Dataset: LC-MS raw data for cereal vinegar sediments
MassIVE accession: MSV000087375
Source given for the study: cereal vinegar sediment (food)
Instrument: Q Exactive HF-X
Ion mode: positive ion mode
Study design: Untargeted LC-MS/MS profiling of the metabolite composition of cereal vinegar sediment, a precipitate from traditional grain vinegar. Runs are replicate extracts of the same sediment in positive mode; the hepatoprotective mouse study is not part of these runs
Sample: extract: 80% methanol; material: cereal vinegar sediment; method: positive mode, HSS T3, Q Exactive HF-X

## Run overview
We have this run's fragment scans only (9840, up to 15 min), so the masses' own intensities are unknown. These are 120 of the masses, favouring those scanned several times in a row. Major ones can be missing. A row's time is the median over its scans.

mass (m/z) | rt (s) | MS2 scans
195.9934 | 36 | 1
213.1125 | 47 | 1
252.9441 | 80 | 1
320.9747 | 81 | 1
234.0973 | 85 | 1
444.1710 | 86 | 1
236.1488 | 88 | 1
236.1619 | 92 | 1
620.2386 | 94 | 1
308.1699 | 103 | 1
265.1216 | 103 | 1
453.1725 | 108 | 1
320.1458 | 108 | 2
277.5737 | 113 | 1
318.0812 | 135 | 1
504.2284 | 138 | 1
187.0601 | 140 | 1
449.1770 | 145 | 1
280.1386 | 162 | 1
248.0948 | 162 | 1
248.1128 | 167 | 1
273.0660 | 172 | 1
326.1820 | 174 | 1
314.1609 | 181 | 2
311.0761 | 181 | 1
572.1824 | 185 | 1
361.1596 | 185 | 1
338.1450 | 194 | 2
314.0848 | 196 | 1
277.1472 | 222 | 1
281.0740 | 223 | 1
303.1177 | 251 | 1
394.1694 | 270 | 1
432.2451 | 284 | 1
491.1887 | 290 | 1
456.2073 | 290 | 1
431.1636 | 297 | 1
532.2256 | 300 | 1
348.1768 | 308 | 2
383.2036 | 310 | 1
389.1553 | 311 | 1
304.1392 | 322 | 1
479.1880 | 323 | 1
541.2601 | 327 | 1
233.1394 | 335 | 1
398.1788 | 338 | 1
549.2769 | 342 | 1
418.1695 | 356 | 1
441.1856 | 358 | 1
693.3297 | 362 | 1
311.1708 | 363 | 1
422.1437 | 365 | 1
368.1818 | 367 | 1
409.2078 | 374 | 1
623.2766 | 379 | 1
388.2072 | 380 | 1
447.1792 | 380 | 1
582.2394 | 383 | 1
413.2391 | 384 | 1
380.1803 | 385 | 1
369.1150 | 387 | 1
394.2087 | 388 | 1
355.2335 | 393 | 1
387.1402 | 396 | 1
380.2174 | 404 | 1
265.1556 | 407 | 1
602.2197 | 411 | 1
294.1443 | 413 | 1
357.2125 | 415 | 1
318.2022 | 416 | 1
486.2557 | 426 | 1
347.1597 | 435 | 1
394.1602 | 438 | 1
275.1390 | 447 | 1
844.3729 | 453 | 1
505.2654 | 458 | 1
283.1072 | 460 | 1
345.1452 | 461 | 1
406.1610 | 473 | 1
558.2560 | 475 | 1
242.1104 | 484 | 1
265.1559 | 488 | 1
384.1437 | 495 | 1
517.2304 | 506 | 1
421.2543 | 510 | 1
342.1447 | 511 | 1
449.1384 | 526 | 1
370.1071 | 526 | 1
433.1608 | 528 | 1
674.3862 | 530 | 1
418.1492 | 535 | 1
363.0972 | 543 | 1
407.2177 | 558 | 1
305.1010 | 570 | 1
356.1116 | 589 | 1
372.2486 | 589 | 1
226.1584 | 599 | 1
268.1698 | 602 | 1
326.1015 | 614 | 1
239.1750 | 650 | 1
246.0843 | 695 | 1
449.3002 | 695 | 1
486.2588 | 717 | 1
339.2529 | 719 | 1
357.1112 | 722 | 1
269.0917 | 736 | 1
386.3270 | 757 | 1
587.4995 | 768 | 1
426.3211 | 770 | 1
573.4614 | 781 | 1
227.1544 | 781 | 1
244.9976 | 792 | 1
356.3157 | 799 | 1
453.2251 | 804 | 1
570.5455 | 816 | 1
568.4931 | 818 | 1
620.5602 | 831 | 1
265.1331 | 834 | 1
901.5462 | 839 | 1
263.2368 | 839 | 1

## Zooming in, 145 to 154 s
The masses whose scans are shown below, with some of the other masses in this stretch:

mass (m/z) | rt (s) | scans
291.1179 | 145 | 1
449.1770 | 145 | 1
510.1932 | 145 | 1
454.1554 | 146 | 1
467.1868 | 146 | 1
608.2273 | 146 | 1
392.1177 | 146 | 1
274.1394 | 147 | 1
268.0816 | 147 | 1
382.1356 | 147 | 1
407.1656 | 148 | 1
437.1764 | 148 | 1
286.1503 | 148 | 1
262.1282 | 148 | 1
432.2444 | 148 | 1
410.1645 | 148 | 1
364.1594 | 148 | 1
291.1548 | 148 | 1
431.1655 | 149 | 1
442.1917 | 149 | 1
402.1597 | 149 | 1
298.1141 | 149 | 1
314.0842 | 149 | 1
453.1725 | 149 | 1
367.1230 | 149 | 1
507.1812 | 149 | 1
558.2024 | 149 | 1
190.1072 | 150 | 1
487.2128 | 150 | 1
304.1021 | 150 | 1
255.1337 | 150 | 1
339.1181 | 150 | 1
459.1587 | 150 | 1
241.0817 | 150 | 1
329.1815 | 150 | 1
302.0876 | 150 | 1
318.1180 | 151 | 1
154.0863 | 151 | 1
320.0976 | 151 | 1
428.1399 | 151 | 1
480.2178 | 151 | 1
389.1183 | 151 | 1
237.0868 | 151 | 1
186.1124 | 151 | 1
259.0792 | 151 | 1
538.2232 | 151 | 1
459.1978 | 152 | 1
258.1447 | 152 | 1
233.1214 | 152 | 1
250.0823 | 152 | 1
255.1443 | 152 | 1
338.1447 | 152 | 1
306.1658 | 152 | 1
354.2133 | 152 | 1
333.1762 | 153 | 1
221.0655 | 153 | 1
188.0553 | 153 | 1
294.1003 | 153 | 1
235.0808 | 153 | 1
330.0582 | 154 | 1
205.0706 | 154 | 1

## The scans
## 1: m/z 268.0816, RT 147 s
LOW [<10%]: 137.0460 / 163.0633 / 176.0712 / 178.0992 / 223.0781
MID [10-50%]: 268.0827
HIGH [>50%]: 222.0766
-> The ion is C12H14NO6+. Estimated probability 1.00.
Annotated peaks:
- 137.0460: C4H9O5+
- 176.0712: C10H10NO2+ (C2H4O4 lost)
- 222.0766: C11H12NO4+ (CH2O2 lost)
- 268.0827: precursor

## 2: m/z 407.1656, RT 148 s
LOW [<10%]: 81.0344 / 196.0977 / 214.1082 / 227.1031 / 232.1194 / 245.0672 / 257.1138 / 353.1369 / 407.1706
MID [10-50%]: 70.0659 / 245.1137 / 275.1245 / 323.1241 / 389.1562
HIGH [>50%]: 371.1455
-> C16H27N2O10+; most likely C16H26N2O10 as [M+H]+. No structure assigned. Estimated probability 0.75.
Annotated peaks:
- 70.0659: C4H8N+
- 81.0344: C5H5O+
- 196.0977: C10H14NO3+
- 214.1082: C10H16NO4+
- 227.1031: C10H15N2O4+
- 232.1194: C10H18NO5+
- 245.0672: C10H13O7+
- 245.1137: C10H17N2O5+
- 257.1138: C11H17N2O5+
- 275.1245: C11H19N2O6+
- 353.1369: C16H21N2O7+ (3 H2O lost)
- 371.1455: C16H23N2O8+ (2 H2O lost)
- 389.1562: C16H25N2O9+ (H2O lost)
- 407.1706: precursor

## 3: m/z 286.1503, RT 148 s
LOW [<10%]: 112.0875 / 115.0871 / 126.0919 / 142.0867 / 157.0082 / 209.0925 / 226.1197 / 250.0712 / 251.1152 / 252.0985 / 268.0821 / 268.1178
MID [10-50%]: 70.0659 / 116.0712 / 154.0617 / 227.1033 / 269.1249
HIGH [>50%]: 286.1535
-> C11H20N5O4+; most likely C11H19N5O4 as [M+H]+. No structure assigned. Estimated probability 0.79. Likely class: Carboxylic acids and derivatives.
Possible structures for C11H19N5O4 [M+H]+ (probability):
- 0.16 NC(N)=NCCCC(NC(=O)C1CCC(=O)N1)C(=O)O
- 0.84 none of these
Annotated peaks:
- 70.0659: C4H8N+
- 112.0875: C5H10N3+
- 115.0871: C5H11N2O+
- 116.0712: C5H10NO2+
- 126.0919: C7H12NO+
- 142.0867: C7H12NO2+
- 154.0617: C6H8N3O2+
- 209.0925: C10H13N2O3+ (CH7N3O lost)
- 226.1197: C10H16N3O3+ (CH4N2O lost)
- 227.1033: C10H15N2O4+ (CH5N3 lost)
- 251.1152: C11H15N4O3+ (H2O + NH3 lost)
- 268.1178: C11H16N4O4+•
- 269.1249: C11H17N4O4+ (NH3 lost)
- 286.1535: precursor

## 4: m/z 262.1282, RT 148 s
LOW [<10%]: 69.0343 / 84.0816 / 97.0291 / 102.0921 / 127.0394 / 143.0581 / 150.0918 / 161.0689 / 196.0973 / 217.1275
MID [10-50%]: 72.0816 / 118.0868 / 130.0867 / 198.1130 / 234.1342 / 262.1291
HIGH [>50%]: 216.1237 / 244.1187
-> The ion is C11H20NO6+. Estimated probability 1.00. Likely class: Carboxylic acids and derivatives.
Annotated peaks:
- 72.0816: C4H10N+
- 84.0816: C5H10N+
- 97.0291: C5H5O2+
- 118.0868: C5H12NO2+
- 127.0394: C6H7O3+
- 130.0867: C6H12NO2+
- 196.0973: C10H14NO3+
- 198.1130: C10H16NO3+ (CH2O2 + H2O lost)
- 216.1237: C10H18NO4+ (CH2O2 lost)
- 234.1342: C10H20NO5+ (CO lost)
- 244.1187: C11H18NO5+ (H2O lost)
- 262.1291: precursor

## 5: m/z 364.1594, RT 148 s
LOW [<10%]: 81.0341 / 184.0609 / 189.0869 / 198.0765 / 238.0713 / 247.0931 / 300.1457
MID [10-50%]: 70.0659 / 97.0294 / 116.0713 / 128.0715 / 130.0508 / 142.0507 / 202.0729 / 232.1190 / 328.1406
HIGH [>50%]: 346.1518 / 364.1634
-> Formula only (level 4): C15H25NO9, [M+H]+.
Annotated peaks:
- 70.0659: C4H8N+
- 81.0341: C5H5O+
- 97.0294: C5H5O2+
- 116.0713: C5H10NO2+
- 128.0715: C6H10NO2+
- 130.0508: C5H8NO3+
- 142.0507: C6H8NO3+
- 184.0609: C8H10NO4+
- 198.0765: C9H12NO4+
- 202.0729: C8H12NO5+
- 232.1190: C10H18NO5+
- 300.1457: C14H22NO6+ (CH2O2 + H2O lost)
- 328.1406: C15H22NO7+ (2 H2O lost)
- 346.1518: C15H24NO8+ (H2O lost)
- 364.1634: precursor

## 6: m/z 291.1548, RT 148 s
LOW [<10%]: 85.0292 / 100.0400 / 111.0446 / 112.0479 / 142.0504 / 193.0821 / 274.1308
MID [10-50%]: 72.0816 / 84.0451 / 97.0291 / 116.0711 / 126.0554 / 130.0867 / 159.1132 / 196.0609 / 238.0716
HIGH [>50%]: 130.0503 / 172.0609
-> The ion is C12H23N2O6+. Estimated probability 0.97. Likely class: Carboxylic acids and derivatives.
Annotated peaks:
- 72.0816: C4H10N+
- 84.0451: C4H6NO+
- 85.0292: C4H5O2+
- 97.0291: C5H5O2+
- 100.0400: C4H6NO2+
- 111.0446: C6H7O2+
- 116.0711: C5H10NO2+
- 126.0554: C6H8NO2+
- 130.0503: C5H8NO3+
- 130.0867: C6H12NO2+
- 142.0504: C6H8NO3+
- 159.1132: C7H15N2O2+
- 172.0609: C7H10NO4+
- 193.0821: C6H13N2O5+ (C6H10O lost)
- 196.0609: C9H10NO4+
- 274.1308: C12H20NO6+ (NH3 lost)

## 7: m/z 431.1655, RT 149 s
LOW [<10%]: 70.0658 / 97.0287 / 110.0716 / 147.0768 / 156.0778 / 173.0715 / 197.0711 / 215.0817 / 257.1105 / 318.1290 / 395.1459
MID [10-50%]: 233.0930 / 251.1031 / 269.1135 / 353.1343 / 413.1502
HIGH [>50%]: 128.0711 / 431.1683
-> Precursor loses C6H10O5 to 269.1135, C6H12O6 to 251.1031. Small ions: 156.0778 C6H10N3O2+, 147.0768 C5H11N2O3+, 128.0711 C6H10NO2+, 110.0716 C5H8N3+, 97.0287 C5H5O2+, 70.0658 C4H8N+.

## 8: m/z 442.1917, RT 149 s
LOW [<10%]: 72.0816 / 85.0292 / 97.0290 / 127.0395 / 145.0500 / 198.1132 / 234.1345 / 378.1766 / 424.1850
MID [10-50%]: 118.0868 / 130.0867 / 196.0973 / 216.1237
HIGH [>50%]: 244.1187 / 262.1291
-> The ion is C17H32NO12+. Estimated probability 1.00.
Annotated peaks:
- 72.0816: C4H10N+
- 85.0292: C4H5O2+
- 118.0868: C5H12NO2+
- 127.0395: C6H7O3+
- 130.0867: C6H12NO2+
- 145.0500: C6H9O4+
- 196.0973: C10H14NO3+
- 216.1237: C10H18NO4+
- 234.1345: C10H20NO5+
- 244.1187: C11H18NO5+
- 262.1291: C11H20NO6+
- 378.1766: C16H28NO9+ (CH2O2 + H2O lost)

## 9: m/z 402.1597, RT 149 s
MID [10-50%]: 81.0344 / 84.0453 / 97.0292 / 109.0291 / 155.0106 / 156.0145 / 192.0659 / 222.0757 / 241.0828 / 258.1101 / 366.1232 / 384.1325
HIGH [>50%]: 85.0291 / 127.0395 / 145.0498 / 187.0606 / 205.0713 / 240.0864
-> The ion is C14H28NO12+. Estimated probability 0.93.
Annotated peaks:
- 81.0344: C5H5O+
- 85.0291: C4H5O2+
- 97.0292: C5H5O2+
- 109.0291: C6H5O2+
- 127.0395: C6H7O3+
- 145.0498: C6H9O4+
- 187.0606: C8H11O5+
- 192.0659: C10H10NO3+
- 205.0713: C8H13O6+
- 258.1101: C12H18O6+•

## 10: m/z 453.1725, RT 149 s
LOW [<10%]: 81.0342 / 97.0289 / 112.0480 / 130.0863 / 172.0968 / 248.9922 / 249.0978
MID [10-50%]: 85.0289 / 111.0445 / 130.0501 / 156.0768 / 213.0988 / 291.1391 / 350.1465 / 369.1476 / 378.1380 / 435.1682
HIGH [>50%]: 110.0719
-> C18H25N6O8+; most likely C18H24N6O8 as [M+H]+. No structure assigned. Estimated probability 0.72. Likely class: Polypeptides.
Annotated peaks:
- 81.0342: C5H5O+
- 85.0289: C4H5O2+
- 97.0289: C5H5O2+
- 110.0719: C5H8N3+
- 111.0445: C6H7O2+
- 130.0501: C5H8NO3+
- 130.0863: C6H12NO2+
- 156.0768: C6H10N3O2+
- 172.0968: C8H14NO3+
- 249.0978: C10H17O7+
- 350.1465: C15H20N5O5+

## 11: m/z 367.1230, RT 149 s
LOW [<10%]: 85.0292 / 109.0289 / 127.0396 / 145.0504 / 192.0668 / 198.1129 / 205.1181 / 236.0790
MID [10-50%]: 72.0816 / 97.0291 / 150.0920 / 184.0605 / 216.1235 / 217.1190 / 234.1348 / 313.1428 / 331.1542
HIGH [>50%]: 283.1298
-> Small ions: 150.0920 C9H12NO+, 145.0504 C6H9O4+, 127.0396 C6H7O3+, 109.0289 C6H5O2+, 97.0291 C5H5O2+, 85.0292 C4H5O2+, 72.0816 C4H10N+.

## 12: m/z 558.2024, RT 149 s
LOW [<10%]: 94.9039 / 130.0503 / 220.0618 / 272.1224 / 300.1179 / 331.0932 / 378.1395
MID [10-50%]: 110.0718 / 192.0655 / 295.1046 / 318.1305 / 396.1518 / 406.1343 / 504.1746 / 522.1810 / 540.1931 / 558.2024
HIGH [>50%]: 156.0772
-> Precursor loses 3 H2O to 504.1746, C6H10O5 to 396.1518. Small ions: 156.0772 C6H10N3O2+, 130.0503 C5H8NO3+, 110.0718 C5H8N3+. Often a marker: 110.0718 (histidine immonium); isomers are possible. Tentative formulas, best first: C26H30ClFN7O4+ 0.50; C25H30FN7O5P+ 0.50.

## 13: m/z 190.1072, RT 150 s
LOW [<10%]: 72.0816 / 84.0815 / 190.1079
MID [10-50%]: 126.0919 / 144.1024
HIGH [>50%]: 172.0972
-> The ion is C8H16NO4+. Estimated probability 1.00. Likely class: Carboxylic acids and derivatives.
Annotated peaks:
- 84.0815: C5H10N+
- 126.0919: C7H12NO+ (CH2O2 + H2O lost)
- 144.1024: C7H14NO2+ (CH2O2 lost)
- 172.0972: C8H14NO3+ (H2O lost)
- 190.1079: precursor

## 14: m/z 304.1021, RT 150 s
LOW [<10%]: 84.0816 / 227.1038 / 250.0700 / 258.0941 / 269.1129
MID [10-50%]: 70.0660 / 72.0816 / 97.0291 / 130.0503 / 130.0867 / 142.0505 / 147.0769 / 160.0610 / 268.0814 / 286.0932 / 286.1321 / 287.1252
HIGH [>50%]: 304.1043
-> Best ion formula, uncertain: C12H18NO8+. This ion alone may not settle the call. Estimated probability 0.80.
Annotated peaks:
- 70.0660: C4H8N+
- 72.0816: C4H10N+
- 84.0816: C5H10N+
- 97.0291: C5H5O2+
- 130.0503: C5H8NO3+
- 130.0867: C6H12NO2+
- 142.0505: C6H8NO3+
- 160.0610: C6H10NO4+
- 286.0932: C12H16NO7+ (H2O lost)
- 304.1043: precursor

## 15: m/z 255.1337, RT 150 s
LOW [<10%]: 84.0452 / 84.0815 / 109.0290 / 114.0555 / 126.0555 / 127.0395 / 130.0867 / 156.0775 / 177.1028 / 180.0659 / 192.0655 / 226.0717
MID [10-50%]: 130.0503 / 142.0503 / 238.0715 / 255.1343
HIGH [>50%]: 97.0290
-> The ion is C12H19N2O4+. Estimated probability 0.97.
Annotated peaks:
- 84.0452: C4H6NO+
- 84.0815: C5H10N+
- 97.0290: C5H5O2+
- 109.0290: C6H5O2+
- 114.0555: C5H8NO2+
- 126.0555: C6H8NO2+
- 127.0395: C6H7O3+
- 130.0503: C5H8NO3+
- 130.0867: C6H12NO2+
- 142.0503: C6H8NO3+
- 192.0655: C10H10NO3+
- 255.1343: precursor

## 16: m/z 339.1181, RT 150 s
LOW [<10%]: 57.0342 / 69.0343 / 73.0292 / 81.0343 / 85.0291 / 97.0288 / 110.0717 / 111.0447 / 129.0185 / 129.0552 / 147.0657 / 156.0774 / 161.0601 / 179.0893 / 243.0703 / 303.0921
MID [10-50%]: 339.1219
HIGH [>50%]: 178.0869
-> Tentative formulas, best first: C15H19N2O7+ 0.89. If right, neutral C15H18N2O7, [M+H]+. If C15H19N2O7+: fragments: 178.0869 C10H12NO2+, 161.0601 C10H9O2+, 129.0552 C6H9O3+, 97.0288 C5H5O2+, 85.0291 C4H5O2+, 73.0292 C3H5O2+, 69.0343 C4H5O+.

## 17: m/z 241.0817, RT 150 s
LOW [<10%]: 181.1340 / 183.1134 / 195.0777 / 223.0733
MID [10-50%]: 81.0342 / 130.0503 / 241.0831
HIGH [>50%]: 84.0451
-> The ion is C10H13N2O5+. Estimated probability 0.99. Likely class: Carboxylic acids and derivatives.
Annotated peaks:
- 81.0342: C5H5O+
- 84.0451: C4H6NO+
- 130.0503: C5H8NO3+
- 223.0733: C10H11N2O4+ (H2O lost)
- 241.0831: precursor

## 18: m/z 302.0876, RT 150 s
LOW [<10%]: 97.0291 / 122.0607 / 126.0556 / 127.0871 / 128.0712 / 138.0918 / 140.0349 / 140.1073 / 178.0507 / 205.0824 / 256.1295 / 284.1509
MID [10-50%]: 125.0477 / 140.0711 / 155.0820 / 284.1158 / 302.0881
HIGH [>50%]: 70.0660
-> C12H16NO8+; most likely C12H15NO8 as [M+H]+. No structure assigned. Estimated probability 0.83.
Annotated peaks:
- 70.0660: C4H8N+
- 97.0291: C5H5O2+
- 122.0607: C7H8NO+
- 125.0477: C6H7NO2+•
- 126.0556: C6H8NO2+
- 128.0712: C6H10NO2+
- 138.0918: C8H12NO+
- 140.0349: C6H6NO3+
- 140.0711: C7H10NO2+
- 140.1073: C8H14NO+
- 178.0507: C9H8NO3+
- 302.0881: precursor

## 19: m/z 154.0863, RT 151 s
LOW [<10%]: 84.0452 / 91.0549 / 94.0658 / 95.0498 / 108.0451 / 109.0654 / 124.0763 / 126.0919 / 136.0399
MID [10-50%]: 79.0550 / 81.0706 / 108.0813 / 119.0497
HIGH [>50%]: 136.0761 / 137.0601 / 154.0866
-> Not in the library, but it fragments like Terrein (CC=CC1=CC(=O)C(O)C1O) offset by -0.9840 = +HN -O. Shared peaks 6, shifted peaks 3. That gives C8H11NO2 ([M+H]+). The formula is firmer than the structure.
Annotated peaks:
- 79.0550: C6H7+ (C2H5NO2 lost)
- 81.0706: C6H9+ (C2H3NO2 lost)
- 91.0549: C7H7+ (CH5NO2 lost)
- 94.0658: C6H8N+ (C2H4O2 lost)
- 95.0498: C6H7O+ (C2H5NO lost)
- 108.0813: C7H10N+ (CH2O2 lost)
- 109.0654: C7H9O+ (CH3NO lost)
- 119.0497: C8H7O+ (H2O + NH3 lost)
- 126.0919: C7H12NO+ (CO lost)
- 136.0761: C8H10NO+ (H2O lost)
- 137.0601: C8H9O2+ (NH3 lost)
- 154.0866: precursor

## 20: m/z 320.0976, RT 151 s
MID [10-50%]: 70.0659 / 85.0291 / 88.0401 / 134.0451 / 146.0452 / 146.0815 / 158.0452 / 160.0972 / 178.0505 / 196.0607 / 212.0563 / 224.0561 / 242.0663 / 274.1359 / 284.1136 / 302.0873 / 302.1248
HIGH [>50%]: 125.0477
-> Best ion formula, uncertain: C12H18NO9+. Estimated probability 0.84.
Annotated peaks:
- 70.0659: C4H8N+
- 85.0291: C4H5O2+
- 88.0401: C3H6NO2+
- 125.0477: C6H7NO2+•
- 134.0451: C4H8NO4+
- 146.0452: C5H8NO4+
- 146.0815: C6H12NO3+
- 158.0452: C6H8NO4+
- 160.0972: C7H14NO3+
- 178.0505: C9H8NO3+
- 196.0607: C9H10NO4+
- 212.0563: C9H10NO5+
- 224.0561: C10H10NO5+
- 242.0663: C10H12NO6+ (C2H6O3 lost)

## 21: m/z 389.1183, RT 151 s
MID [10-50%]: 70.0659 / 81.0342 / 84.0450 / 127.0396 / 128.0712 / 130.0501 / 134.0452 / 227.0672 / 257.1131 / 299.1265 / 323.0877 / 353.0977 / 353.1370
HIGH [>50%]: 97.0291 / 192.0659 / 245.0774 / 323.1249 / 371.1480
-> Precursor loses 2 H2O to 353.0977, C6H10O5 to 227.0672. Small ions: 130.0501 C5H8NO3+, 128.0712 C6H10NO2+, 127.0396 C6H7O3+, 97.0291 C5H5O2+, 84.0450 C4H6NO+, 81.0342 C5H5O+, 70.0659 C4H8N+. Often a marker: 84.0450 (glutamate or glutamine fragment), 70.0659 (proline immonium); isomers are possible.

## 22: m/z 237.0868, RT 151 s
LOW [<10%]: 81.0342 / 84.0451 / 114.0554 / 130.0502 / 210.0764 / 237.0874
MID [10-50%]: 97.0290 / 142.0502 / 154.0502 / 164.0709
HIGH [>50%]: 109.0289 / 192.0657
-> The ion is C11H13N2O4+. Estimated probability 1.00.
Annotated peaks:
- 81.0342: C5H5O+
- 84.0451: C4H6NO+
- 97.0290: C5H5O2+
- 109.0289: C6H5O2+
- 114.0554: C5H8NO2+
- 130.0502: C5H8NO3+
- 142.0502: C6H8NO3+ (C5H5NO lost)
- 154.0502: C7H8NO3+ (C4H5NO lost)
- 164.0709: C9H10NO2+ (C2H3NO2 lost)
- 192.0657: C10H10NO3+ (CH3NO lost)
- 210.0764: C10H12NO4+ (HCN lost)
- 237.0874: precursor

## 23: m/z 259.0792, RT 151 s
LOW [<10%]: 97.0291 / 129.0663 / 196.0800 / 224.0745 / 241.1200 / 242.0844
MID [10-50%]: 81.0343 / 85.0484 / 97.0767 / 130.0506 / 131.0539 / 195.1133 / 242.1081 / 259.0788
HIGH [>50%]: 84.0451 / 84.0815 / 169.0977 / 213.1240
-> Small ions: 130.0506 C5H8NO3+, 129.0663 C5H9N2O2+, 97.0767 C5H9N2+, 97.0291 C5H5O2+, 84.0815 C5H10N+, 84.0451 C4H6NO+, 81.0343 C5H5O+. Often a marker: 84.0815 (lysine or pipecolate immonium), 84.0451 (glutamate or glutamine fragment); isomers are possible.

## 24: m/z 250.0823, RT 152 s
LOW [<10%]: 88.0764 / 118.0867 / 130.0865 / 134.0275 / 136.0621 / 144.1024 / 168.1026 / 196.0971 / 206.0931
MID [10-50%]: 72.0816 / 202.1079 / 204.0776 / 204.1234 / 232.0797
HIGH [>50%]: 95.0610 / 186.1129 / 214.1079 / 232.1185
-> Precursor loses HCl to 214.1079, CH2O2 to 204.0776. Small ions: 130.0865 C6H12NO2+, 95.0610 C5H7N2+, 88.0764 C4H10NO+, 72.0816 C4H10N+.

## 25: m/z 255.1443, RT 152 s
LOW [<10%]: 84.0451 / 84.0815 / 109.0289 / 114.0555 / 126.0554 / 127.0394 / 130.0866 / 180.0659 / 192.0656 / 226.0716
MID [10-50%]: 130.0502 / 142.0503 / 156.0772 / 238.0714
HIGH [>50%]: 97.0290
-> C11H19N4O3+; most likely C11H18N4O3 as [M+H]+. No structure assigned. Estimated probability 0.83. Likely class: Carboxylic acids and derivatives.
Annotated peaks:
- 84.0451: C4H6NO+
- 84.0815: C5H10N+
- 97.0290: C5H5O2+
- 109.0289: C6H5O2+
- 114.0555: C5H8NO2+
- 126.0554: C6H8NO2+
- 127.0394: C6H7O3+
- 130.0502: C5H8NO3+
- 130.0866: C6H12NO2+
- 142.0503: C6H8NO3+
- 156.0772: C6H10N3O2+ (C5H9NO lost)
- 180.0659: C9H10NO3+ (C2H9N3 lost)

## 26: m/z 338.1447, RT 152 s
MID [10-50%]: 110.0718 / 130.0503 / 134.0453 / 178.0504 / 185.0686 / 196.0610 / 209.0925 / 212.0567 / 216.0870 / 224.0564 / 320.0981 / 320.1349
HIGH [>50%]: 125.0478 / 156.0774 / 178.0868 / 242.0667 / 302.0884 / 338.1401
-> Precursor loses H2O to 320.1349. Small ions: 156.0774 C6H10N3O2+, 130.0503 C5H8NO3+, 110.0718 C5H8N3+. Often a marker: 110.0718 (histidine immonium); isomers are possible.

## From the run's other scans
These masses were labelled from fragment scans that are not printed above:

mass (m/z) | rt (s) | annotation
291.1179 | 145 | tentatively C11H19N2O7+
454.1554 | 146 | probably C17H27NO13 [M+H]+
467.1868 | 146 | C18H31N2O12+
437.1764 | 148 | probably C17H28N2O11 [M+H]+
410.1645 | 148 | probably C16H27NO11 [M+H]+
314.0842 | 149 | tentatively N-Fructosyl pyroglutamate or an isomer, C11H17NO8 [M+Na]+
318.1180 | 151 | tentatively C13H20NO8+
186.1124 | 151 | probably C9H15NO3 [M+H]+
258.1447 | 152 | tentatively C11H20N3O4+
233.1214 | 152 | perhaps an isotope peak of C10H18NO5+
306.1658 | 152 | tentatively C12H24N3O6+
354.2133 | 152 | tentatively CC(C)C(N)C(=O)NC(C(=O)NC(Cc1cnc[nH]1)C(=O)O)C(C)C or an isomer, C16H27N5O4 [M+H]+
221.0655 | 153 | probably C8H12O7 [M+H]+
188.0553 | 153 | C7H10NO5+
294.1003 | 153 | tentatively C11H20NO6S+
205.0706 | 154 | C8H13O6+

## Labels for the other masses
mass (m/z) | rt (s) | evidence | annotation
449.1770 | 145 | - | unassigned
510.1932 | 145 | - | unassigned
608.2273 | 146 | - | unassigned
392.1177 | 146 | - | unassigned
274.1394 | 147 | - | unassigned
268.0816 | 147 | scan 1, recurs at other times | C12H14NO6+ (perhaps background, or a peak's tail)
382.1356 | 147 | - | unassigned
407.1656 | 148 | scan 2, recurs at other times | probably C16H26N2O10 [M+H]+ (perhaps background, or a peak's tail)
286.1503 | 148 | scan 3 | probably C11H19N5O4 [M+H]+
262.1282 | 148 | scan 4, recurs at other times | C11H20NO6+ (perhaps background, or a peak's tail)
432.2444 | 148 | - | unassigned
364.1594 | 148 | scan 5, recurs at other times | probably C15H25NO9 [M+H]+ (perhaps background, or a peak's tail)
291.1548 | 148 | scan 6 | C12H23N2O6+
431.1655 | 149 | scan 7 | unassigned
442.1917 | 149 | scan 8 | C17H32NO12+
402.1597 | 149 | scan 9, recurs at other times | C14H28NO12+ (perhaps background, or a peak's tail)
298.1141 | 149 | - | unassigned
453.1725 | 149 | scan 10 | probably C18H24N6O8 [M+H]+
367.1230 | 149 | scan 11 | unassigned
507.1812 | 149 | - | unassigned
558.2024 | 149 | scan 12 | unassigned
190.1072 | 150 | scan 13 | C8H16NO4+
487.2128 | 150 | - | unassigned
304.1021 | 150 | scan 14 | tentatively C12H18NO8+
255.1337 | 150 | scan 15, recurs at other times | C12H19N2O4+ (perhaps background, or a peak's tail)
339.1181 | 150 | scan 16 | unassigned
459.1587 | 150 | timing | probably [M+Na]+ of the molecule that gives 437.1764 (C17H28N2O11)
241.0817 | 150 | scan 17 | C10H13N2O5+
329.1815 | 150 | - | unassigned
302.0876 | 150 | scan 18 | probably C12H15NO8 [M+H]+
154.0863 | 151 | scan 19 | probably C8H11NO2 [M+H]+
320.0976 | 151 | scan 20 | tentatively C12H18NO9+
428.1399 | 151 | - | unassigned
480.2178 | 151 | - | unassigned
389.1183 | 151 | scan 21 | unassigned
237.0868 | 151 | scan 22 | C11H13N2O4+
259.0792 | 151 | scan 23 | unassigned
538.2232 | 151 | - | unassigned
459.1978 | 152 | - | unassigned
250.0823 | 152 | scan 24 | unassigned
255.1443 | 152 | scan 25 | probably C11H18N4O3 [M+H]+
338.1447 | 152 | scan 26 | unassigned
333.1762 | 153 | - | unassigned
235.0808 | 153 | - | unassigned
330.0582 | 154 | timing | probably [M+K]+ of the molecule that gives 314.0842 (tentatively N-Fructosyl pyroglutamate or an isomer)

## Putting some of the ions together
- At 148 s, 2 masses probably come from one molecule, C17H28N2O11: 437.1764 [M+H]+ and 459.1587 [M+Na]+.
- At 149 s, 2 masses probably come from one molecule, tentatively N-Fructosyl pyroglutamate or an isomer (C11H17NO8): 314.0842 [M+Na]+ and 330.0582 [M+K]+.